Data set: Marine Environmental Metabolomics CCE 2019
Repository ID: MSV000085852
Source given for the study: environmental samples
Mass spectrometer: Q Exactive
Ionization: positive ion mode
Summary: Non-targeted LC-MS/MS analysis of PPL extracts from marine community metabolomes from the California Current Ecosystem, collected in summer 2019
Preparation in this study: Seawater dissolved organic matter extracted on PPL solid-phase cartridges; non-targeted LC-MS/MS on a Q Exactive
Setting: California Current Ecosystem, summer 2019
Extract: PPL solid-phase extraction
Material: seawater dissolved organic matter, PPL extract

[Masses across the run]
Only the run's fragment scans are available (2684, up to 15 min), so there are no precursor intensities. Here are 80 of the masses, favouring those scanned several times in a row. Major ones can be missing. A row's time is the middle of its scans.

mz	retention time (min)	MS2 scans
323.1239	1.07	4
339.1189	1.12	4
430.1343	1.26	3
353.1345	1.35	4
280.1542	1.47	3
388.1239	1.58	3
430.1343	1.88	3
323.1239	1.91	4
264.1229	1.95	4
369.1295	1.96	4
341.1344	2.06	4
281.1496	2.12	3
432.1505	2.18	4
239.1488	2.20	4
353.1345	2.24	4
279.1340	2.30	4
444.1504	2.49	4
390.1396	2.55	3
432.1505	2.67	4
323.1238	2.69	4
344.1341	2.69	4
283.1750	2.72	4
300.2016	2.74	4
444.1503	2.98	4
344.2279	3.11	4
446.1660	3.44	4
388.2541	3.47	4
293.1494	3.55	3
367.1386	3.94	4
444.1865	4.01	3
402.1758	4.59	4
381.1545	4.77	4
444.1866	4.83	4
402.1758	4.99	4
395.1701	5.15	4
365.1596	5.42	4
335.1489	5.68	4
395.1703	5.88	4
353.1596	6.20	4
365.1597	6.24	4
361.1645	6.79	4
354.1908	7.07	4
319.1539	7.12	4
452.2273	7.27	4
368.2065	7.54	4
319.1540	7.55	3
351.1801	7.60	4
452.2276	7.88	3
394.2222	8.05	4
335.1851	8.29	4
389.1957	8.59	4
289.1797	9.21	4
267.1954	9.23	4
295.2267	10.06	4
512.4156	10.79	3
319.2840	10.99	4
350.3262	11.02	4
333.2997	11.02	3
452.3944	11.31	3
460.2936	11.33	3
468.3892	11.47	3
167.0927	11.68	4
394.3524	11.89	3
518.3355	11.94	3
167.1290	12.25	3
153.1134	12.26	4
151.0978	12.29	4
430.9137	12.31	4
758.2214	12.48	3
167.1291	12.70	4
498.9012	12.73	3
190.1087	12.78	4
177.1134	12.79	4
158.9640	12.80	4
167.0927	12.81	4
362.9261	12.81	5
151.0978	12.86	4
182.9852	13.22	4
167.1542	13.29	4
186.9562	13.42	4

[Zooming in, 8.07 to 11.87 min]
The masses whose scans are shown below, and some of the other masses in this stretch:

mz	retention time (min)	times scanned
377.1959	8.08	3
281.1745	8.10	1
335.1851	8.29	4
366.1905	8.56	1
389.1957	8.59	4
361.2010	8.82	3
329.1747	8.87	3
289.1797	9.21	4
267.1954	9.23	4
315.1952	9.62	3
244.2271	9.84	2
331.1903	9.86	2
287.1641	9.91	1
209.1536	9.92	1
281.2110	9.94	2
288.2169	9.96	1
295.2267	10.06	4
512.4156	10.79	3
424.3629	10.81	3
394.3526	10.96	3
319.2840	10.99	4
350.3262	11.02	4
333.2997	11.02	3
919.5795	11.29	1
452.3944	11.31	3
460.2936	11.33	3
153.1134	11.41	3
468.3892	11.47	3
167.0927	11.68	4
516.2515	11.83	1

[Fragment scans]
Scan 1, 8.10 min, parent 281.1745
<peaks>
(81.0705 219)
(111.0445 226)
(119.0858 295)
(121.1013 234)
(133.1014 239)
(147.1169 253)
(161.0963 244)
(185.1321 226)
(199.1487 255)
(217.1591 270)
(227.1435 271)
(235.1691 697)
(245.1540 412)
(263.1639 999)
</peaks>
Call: Ion C16H25O4+, likely [M+H]+ of C16H24O4; structure open.
Fragment ions:
  245.1540 C16H21O2+ loss of 2 H2O
  227.1435 C16H19O+ loss of 3 H2O
  217.1591 C15H21O+ loss of CH2O2 + H2O
  199.1487 C15H19+
  161.0963 C11H13O+
  147.1169 C11H15+
  121.1013 C9H13+
  119.0858 C9H11+
  111.0445 C6H7O2+
  81.0705 C6H9+
Chance of each structure for C16H24O4 [M+H]+:
  0.27 CC1CCCC=CC2CC(O)CC2C(O)C=CC(=O)O1
  0.08 CC1CCC2C(C)C(=O)OC3CC4(C)CCC1C32OO4
  0.05 CC1CCC2C(C)C(=O)CC3OC4(C)CCC1C32OO4
  0.04 CC1CCC2C(C)C(=O)CC3OC4(C)OC32C1CC4O
  0.56 not listed

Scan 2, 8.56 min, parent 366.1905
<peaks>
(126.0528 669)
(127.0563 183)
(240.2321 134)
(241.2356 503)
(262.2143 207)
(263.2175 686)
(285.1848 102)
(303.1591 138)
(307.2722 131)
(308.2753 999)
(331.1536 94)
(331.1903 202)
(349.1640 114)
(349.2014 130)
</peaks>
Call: Tentative composition C19H28NO6+. This ion alone may not settle the call.

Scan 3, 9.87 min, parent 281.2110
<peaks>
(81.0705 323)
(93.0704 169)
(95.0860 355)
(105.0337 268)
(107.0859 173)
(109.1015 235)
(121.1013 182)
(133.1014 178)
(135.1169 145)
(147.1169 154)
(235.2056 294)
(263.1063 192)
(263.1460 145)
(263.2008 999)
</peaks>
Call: The ion is C17H29O3+.
Fragment ions:
  263.2008 C17H27O2+ loss of H2O
  235.2056 C16H27O+ loss of CH2O2
  147.1169 C11H15+
  135.1169 C10H15+
  121.1013 C9H13+
  109.1015 C8H13+
  107.0859 C8H11+
  105.0337 C7H5O+
  95.0860 C7H11+
  93.0704 C7H9+
  81.0705 C6H9+

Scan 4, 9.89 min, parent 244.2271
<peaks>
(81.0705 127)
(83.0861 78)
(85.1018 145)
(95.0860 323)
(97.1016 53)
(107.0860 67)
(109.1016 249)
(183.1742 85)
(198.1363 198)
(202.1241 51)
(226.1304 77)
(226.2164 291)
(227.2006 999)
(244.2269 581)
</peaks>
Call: The ion is C14H30NO2+. Class: Organonitrogen compounds.
Fragment ions:
  244.2269 C14H30NO2+ (precursor)
  227.2006 C14H27O2+ loss of NH3
  183.1742 C12H23O+ loss of C2H7NO
  109.1016 C8H13+
  107.0860 C8H11+
  97.1016 C7H13+
  95.0860 C7H11+
  85.1018 C6H13+
  83.0861 C6H11+
  81.0705 C6H9+

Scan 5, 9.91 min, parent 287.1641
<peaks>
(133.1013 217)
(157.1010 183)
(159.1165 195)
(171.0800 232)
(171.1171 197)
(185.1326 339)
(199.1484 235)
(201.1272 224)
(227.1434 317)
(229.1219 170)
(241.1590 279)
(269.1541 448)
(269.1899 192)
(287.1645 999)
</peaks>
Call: The ion is C18H23O3+.
Fragment ions:
  287.1645 C18H23O3+ (precursor)
  269.1541 C18H21O2+ loss of H2O
  241.1590 C17H21O+ loss of CH2O2
  227.1434 C16H19O+ loss of C2H4O2
  201.1272 C14H17O+ loss of C4H6O2
  199.1484 C15H19+ loss of C3H4O3
  185.1326 C14H17+
  171.1171 C13H15+
  159.1165 C12H15+

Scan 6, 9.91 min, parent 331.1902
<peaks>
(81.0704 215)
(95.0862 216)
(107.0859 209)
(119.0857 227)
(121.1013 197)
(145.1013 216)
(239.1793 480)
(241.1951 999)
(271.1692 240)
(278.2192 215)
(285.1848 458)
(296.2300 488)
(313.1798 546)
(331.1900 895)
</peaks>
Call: The ion is C20H27O4+.
Fragment ions:
  331.1900 C20H27O4+ (precursor)
  241.1951 C18H25+ loss of C2H2O4
  121.1013 C9H13+
  119.0857 C9H11+
  107.0859 C8H11+
  95.0862 C7H11+
  81.0704 C6H9+

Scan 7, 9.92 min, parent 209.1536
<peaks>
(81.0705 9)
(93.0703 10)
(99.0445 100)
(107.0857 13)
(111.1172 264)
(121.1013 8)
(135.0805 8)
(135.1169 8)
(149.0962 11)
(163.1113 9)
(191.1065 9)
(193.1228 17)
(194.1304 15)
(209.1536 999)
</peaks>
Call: The ion is C13H21O2+.
Fragment ions:
  209.1536 C13H21O2+ (precursor)
  193.1228 C12H17O2+ loss of CH4
  149.0962 C10H13O+ loss of C3H8O
  111.1172 C8H15+ loss of C5H6O2
  107.0857 C8H11+
  99.0445 C5H7O2+

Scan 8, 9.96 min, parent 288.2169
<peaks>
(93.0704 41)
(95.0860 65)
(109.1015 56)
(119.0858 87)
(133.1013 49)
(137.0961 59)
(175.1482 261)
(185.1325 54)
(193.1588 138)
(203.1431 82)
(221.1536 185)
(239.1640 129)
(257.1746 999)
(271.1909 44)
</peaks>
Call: Ion C15H30NO4+, likely [M+NH4]+ of C15H26O4; structure open.

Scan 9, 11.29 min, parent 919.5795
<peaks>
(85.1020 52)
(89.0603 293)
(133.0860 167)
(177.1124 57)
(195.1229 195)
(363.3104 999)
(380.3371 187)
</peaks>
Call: Low-mass fragments fit 89.0603 C4H9O2+, 85.1020 C6H13+. Commonly read as 89.0603 (polyethylene glycol unit), though other structures fit. Formula: undetermined. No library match.

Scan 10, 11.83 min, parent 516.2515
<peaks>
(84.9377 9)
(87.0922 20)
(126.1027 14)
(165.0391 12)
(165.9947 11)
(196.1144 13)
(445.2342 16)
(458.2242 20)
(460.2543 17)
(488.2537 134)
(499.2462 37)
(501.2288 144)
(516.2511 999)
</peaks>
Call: Low-mass fragments fit 126.1027 C6H12N3+, 87.0922 C4H11N2+. Formula: undetermined. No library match.

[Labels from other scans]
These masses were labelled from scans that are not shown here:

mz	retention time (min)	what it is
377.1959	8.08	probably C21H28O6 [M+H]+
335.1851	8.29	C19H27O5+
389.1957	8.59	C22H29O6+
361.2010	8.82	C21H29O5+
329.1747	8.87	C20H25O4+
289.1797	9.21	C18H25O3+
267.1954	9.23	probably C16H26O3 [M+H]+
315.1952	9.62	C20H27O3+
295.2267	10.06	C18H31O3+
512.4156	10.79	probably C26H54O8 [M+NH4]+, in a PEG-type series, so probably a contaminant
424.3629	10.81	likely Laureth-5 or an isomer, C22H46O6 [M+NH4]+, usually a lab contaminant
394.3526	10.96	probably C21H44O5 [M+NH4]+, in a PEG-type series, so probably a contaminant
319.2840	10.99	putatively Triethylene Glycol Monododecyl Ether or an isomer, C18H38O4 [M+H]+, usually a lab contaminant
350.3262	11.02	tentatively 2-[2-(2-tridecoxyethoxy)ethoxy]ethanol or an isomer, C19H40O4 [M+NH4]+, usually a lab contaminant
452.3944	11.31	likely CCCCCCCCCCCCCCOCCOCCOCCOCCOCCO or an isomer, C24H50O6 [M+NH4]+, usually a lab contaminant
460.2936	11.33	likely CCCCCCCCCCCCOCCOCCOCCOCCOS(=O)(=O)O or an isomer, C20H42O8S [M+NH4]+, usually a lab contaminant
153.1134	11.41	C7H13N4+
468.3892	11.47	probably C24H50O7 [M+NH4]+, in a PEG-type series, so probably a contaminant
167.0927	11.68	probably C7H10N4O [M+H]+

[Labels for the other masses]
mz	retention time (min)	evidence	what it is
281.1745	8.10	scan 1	probably C16H24O4 [M+H]+
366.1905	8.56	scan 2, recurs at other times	tentatively C19H28NO6+ (perhaps background, or a peak's tail)
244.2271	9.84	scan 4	C14H30NO2+
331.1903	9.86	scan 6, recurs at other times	C20H27O4+ (perhaps background, or a peak's tail)
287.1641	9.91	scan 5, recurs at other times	C18H23O3+ (perhaps background, or a peak's tail)
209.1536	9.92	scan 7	C13H21O2+
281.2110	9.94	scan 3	C17H29O3+
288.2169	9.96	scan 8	probably C15H26O4 [M+NH4]+
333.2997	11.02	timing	probably [M+H]+ of the molecule that gives 350.3262 (tentatively 2-[2-(2-tridecoxyethoxy)ethoxy]ethanol or an isomer), usually a lab contaminant
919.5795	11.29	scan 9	unlabelled
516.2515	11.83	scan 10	unlabelled

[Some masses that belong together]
- At 11.02 min, 2 masses probably come from one molecule, tentatively 2-[2-(2-tridecoxyethoxy)ethoxy]ethanol or an isomer (C19H40O4), usually a lab contaminant: 350.3262 [M+NH4]+ and 333.2997 [M+H]+.